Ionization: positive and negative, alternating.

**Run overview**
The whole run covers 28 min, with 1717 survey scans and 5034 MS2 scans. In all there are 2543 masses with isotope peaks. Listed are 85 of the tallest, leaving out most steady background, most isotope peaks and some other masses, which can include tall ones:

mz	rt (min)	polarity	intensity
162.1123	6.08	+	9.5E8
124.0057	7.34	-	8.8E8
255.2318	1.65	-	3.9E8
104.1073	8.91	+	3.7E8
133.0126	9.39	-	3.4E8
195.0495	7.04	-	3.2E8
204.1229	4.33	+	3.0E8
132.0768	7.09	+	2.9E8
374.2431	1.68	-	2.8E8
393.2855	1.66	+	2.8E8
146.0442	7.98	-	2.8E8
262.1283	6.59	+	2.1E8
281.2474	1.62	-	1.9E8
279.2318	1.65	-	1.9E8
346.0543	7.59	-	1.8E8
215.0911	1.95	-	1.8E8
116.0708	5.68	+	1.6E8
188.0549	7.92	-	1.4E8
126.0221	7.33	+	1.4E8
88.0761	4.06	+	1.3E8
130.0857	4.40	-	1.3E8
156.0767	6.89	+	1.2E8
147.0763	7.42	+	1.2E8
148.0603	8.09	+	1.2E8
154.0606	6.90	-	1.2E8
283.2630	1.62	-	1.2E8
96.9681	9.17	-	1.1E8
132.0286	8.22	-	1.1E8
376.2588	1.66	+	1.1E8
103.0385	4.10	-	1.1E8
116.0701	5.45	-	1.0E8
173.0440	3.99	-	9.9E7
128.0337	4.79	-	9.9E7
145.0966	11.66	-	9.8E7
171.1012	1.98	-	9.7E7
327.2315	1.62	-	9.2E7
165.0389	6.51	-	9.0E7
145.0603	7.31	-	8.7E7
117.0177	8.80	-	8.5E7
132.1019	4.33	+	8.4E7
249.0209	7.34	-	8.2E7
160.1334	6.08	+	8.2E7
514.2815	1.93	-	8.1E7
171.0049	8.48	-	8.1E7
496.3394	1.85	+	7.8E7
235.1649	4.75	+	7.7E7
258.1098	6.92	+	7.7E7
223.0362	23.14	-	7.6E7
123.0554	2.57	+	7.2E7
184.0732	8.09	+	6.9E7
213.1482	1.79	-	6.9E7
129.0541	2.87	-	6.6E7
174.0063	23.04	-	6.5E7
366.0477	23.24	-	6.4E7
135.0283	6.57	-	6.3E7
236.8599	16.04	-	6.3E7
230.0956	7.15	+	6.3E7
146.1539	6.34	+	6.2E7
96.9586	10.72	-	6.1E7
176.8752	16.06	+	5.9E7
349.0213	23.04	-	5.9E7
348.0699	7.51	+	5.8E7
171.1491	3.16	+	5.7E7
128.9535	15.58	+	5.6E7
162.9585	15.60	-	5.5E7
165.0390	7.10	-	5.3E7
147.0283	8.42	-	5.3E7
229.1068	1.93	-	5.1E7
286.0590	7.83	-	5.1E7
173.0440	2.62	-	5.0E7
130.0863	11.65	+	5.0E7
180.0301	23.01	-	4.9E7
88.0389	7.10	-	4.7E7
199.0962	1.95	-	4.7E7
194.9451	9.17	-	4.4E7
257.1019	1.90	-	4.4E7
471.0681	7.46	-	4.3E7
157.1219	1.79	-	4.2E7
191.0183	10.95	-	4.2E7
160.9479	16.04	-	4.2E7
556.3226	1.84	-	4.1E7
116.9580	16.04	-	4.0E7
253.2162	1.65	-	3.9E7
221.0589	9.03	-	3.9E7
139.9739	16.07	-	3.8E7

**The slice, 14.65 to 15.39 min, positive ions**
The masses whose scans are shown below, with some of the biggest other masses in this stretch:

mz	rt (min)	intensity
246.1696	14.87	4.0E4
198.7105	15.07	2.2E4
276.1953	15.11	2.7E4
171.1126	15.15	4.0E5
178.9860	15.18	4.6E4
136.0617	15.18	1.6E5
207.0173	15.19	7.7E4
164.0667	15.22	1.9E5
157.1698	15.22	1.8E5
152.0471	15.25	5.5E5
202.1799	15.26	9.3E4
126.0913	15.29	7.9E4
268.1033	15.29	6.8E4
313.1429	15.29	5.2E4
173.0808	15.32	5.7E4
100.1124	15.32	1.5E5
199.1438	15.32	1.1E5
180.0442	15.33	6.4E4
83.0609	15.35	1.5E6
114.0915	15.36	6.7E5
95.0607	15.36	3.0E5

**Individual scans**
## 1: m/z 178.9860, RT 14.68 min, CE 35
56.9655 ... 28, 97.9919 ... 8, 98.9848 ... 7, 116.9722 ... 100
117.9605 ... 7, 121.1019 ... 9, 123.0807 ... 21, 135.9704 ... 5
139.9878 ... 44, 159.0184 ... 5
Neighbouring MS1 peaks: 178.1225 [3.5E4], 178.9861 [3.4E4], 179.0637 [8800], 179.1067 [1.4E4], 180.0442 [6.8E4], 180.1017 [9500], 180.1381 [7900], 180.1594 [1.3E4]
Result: Reads as inorganic or metal-containing ion. Confidence 0.65. The spectrum may be mixed.

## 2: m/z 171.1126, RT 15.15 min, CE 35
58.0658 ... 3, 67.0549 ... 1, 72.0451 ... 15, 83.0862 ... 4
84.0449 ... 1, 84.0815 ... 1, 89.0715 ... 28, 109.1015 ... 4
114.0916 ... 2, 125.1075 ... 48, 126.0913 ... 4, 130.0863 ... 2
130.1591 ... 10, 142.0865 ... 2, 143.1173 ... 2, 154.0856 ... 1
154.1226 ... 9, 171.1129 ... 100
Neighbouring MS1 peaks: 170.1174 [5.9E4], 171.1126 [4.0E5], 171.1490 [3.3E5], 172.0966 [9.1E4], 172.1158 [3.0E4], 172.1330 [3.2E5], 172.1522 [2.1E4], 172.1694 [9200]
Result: Fragments: 126.0913 C7H12NO+, 125.1075 C7H13N2+, 89.0715 C3H9N2O+, 83.0862 C6H11+, 72.0451 C3H6NO+, 58.0658 C3H8N+. Ion formula C8H15N2O2+; adduct and structure open. Confidence 0.99.
Chance of each structure for C8H14N2O2 [M+H]+:
  2-methyl-5-propan-2-yl-2,5-dihydropyrazine-3,6-diol, CC1N=C(O)C(C(C)C)N=C1O (0.10)
  1,5-diazecane-2,6-dione, O=C1CCCCNC(=O)CCN1 (0.05)
  none of these (0.85)

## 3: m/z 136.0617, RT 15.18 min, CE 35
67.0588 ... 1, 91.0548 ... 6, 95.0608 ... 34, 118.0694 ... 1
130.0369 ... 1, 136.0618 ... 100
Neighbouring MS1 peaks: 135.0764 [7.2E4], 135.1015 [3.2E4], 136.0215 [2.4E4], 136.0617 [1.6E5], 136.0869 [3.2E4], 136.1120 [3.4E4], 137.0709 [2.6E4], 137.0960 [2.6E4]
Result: Tentative composition C5H6N5+. The call may need more than this one scan.

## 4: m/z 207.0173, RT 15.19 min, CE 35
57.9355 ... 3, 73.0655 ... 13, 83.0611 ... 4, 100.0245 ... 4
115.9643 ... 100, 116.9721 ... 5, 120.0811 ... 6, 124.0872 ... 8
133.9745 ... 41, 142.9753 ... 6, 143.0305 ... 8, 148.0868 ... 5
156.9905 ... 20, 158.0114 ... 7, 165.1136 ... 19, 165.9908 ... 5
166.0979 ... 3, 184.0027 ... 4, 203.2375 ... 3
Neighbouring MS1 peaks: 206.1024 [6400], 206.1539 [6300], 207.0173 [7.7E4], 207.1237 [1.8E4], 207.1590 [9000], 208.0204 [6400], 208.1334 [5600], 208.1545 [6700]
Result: Reads as inorganic or metal-containing ion. This scan alone may not settle the call. Confidence 0.78.

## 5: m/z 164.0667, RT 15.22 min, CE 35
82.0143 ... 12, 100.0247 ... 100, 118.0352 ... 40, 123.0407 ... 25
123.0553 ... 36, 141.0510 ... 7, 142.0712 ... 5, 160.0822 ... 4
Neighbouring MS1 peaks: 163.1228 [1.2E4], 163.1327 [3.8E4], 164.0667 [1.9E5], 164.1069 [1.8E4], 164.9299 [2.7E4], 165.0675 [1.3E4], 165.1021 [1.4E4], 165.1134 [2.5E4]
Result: Reads as magnesium adduct ion (MgC6H10N3O+). Confidence 0.56.

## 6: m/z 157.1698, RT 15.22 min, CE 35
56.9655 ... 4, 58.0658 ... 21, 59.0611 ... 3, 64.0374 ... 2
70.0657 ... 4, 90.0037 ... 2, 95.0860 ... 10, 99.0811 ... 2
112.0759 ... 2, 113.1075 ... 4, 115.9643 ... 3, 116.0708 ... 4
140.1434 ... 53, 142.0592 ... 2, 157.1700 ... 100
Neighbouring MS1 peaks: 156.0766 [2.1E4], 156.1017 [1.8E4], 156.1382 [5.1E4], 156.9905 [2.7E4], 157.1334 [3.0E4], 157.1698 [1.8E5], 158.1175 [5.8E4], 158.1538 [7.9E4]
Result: Precursor loses NH3 to 140.1434. Fragment formulas: 140.1434 C9H18N+, 113.1075 C6H13N2+, 70.0657 C4H8N+, 58.0658 C3H8N+. Likely formula C9H20N2 ([M+H]+, ion C9H21N2+). Confidence 0.87.

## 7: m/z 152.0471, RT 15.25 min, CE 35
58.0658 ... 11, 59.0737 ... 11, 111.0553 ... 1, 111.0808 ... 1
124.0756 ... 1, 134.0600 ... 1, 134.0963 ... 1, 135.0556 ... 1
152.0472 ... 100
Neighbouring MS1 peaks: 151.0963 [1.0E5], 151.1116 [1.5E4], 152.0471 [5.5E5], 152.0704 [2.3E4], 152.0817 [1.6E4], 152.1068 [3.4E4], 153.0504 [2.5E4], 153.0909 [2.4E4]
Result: [M+K]+ of C6H11NO; best candidate, uncertain: Caprolactam, OC1=NCCCCC1. Another ion of the same compound would help confirm this. Confidence 0.66.

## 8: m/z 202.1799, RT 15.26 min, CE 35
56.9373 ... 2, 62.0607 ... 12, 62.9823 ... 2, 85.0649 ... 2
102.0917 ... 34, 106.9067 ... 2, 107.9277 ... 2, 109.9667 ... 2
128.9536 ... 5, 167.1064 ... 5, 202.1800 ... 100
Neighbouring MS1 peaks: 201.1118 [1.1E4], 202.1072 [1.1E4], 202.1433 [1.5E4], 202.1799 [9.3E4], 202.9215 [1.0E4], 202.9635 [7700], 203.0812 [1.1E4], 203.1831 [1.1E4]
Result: Fragment formulas: 102.0917 C5H12NO+, 85.0649 C5H9O+, 62.0607 C2H8NO+. Likely 4-Hydroxy-1-(2-hydroxyethyl)-2,2,6,6-tetramethylpiperidine, CC1(C)CC(O)CC(C)(C)N1CCO or a close isomer (C11H23NO2, [M+H]+). Confidence 0.81.
Chance of each structure for C11H23NO2 [M+H]+:
  4-Hydroxy-1-(2-hydroxyethyl)-2,2,6,6-tetramethylpiperidine, CC1(C)CC(O)CC(C)(C)N1CCO (0.28)
  none of these (0.72)

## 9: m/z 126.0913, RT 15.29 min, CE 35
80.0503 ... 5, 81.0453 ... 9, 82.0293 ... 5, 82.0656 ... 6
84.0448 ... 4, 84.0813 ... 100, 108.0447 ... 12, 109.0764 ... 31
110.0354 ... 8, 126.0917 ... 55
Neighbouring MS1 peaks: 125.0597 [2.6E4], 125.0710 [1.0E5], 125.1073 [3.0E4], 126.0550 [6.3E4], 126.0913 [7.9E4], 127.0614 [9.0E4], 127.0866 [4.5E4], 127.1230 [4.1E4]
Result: Precursor loses C2H2O to 84.0813. Fragment formulas: 84.0813 C5H10N+, 82.0656 C5H8N+, 82.0293 C4H4NO+. Tentative composition C7H12NO+. Confidence 0.85. The spectrum may be mixed.

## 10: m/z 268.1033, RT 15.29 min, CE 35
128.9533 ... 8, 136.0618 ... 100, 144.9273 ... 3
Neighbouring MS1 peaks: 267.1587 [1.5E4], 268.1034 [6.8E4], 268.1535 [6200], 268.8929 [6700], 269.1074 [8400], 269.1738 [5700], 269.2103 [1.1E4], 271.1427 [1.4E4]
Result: Precursor loses C5H8O4 to 136.0618. [M+H]+ of C10H13N5O4; a weak lead is Adenosine, Nc1ncnc2c1ncn2C1OC(CO)C(O)C1O or something close to it. Confidence 0.59.
Chance of each structure for C10H13N5O4 [M+H]+:
  Adenosine, Nc1ncnc2c1ncn2C1OC(CO)C(O)C1O (0.24)
  none of these (0.76)

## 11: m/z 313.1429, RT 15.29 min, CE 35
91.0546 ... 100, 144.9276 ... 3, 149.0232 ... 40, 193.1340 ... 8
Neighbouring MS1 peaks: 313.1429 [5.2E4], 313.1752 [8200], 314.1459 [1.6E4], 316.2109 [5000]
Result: Likely Benzyl butyl phthalate, CCCCOC(=O)c1ccccc1C(=O)OCc1ccccc1 or a close isomer (C19H20O4, [M+H]+). Confidence 0.86. Class: Benzene and substituted derivatives.

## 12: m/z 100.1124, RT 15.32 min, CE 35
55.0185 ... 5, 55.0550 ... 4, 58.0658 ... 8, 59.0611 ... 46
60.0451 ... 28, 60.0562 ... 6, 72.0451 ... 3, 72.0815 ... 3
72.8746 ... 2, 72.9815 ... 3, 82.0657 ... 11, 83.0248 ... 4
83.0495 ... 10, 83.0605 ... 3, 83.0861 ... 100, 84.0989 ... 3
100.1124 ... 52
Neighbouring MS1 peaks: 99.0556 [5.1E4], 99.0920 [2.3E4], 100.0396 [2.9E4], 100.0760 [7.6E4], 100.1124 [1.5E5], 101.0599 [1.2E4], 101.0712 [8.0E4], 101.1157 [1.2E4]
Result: Peaks explained: 83.0861 C6H11+, 58.0658 C3H8N+. Ion formula C6H14N+; adduct and structure open. Confidence 1.00. Class: Organonitrogen compounds.

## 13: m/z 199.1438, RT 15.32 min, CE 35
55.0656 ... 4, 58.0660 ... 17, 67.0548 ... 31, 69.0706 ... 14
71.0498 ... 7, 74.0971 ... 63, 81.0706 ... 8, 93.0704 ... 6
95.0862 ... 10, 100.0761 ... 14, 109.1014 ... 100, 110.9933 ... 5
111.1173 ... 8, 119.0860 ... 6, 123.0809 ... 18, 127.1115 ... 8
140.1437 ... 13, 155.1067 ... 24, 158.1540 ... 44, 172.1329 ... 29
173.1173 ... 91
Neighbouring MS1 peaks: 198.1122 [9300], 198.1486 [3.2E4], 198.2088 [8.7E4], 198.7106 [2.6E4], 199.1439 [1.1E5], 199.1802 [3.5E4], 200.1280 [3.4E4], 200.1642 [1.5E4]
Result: Peaks explained: 109.1014 C8H13+, 74.0971 C4H12N+. Ion formula C10H19N2O2+; adduct and structure open. Confidence 0.96.

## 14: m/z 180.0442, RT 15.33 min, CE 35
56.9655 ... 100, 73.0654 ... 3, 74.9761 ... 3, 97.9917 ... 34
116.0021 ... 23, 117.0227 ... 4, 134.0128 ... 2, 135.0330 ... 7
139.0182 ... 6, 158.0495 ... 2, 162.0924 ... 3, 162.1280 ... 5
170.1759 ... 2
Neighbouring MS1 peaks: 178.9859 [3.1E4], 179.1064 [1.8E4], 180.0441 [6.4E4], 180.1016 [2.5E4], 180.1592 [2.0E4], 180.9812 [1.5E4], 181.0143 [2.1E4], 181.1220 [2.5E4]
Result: Reads as calcium adduct ion (CaC6H10N3O+). Confidence 0.90.

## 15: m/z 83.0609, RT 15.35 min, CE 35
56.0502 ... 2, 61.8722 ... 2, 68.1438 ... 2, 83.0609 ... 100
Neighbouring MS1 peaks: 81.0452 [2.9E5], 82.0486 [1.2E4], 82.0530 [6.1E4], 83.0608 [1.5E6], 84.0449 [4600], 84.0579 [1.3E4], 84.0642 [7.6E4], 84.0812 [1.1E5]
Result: Precursor loses HCN to 56.0502. Ion formula C4H7N2+; adduct and structure open. Another ion of the same compound would help confirm this.

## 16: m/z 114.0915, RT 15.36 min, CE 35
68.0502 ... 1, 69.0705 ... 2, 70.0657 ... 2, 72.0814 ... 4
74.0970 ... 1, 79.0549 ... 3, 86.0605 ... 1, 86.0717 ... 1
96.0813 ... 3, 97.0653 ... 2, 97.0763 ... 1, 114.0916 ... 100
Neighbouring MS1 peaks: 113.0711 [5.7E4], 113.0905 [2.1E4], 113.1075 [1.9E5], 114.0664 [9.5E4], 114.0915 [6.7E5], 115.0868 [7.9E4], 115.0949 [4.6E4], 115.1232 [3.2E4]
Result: Assigned product ions: 97.0653 C6H9O+, 96.0813 C6H10N+, 79.0549 C6H7+, 72.0814 C4H10N+, 70.0657 C4H8N+, 69.0705 C5H9+. Ion formula C6H12NO+; adduct and structure open. Confidence 1.00.

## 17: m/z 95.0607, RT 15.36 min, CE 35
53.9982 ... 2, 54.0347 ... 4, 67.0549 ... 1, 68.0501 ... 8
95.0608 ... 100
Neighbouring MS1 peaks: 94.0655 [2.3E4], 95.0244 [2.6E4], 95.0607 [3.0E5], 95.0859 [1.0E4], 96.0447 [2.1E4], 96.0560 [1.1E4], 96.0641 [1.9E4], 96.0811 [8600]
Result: Fragment formulas: 68.0501 C4H6N+, 54.0347 C3H4N+. Ion formula C5H7N2+; adduct and structure open. Confidence 1.00.

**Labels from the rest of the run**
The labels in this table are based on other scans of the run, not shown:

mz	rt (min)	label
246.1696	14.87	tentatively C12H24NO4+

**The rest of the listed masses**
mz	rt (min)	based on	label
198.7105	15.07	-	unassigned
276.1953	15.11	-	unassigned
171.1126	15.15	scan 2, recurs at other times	C8H15N2O2+ (perhaps background, or a peak's tail)
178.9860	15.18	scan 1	probably an inorganic or metal-containing ion
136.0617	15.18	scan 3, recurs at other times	tentatively C5H6N5+ (perhaps background, or a peak's tail)
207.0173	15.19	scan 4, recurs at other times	probably an inorganic or metal-containing ion (perhaps background, or a peak's tail)
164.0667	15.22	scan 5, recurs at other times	probably a magnesium adduct ion (perhaps background, or a peak's tail)
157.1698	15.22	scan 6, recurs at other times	probably C9H20N2 [M+H]+ (perhaps background, or a peak's tail)
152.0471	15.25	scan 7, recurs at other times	tentatively Caprolactam, C6H11NO [M+K]+, usually a lab contaminant (perhaps background, or a peak's tail)
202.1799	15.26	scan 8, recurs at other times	likely 4-Hydroxy-1-(2-hydroxyethyl)-2,2,6,6-tetramethylpiperidine or an isomer, C11H23NO2 [M+H]+, usually a lab contaminant (perhaps background, or a peak's tail)
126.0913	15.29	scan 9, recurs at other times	tentatively C7H12NO+ (the spectrum may be mixed) (perhaps background, or a peak's tail)
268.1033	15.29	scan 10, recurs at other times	tentatively Adenosine or an isomer, C10H13N5O4 [M+H]+ (perhaps background, or a peak's tail)
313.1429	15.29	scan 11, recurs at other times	likely Benzyl butyl phthalate or an isomer, C19H20O4 [M+H]+, usually a lab contaminant (perhaps background, or a peak's tail)
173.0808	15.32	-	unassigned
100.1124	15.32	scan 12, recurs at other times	C6H14N+ (perhaps background, or a peak's tail)
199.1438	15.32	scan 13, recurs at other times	C10H19N2O2+ (perhaps background, or a peak's tail)
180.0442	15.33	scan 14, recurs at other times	probably a calcium adduct ion (perhaps background, or a peak's tail)
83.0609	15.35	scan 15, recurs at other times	probably C4H7N2+ (perhaps background, or a peak's tail)
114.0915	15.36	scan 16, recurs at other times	C6H12NO+ (perhaps background, or a peak's tail)
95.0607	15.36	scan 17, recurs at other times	C5H7N2+ (perhaps background, or a peak's tail)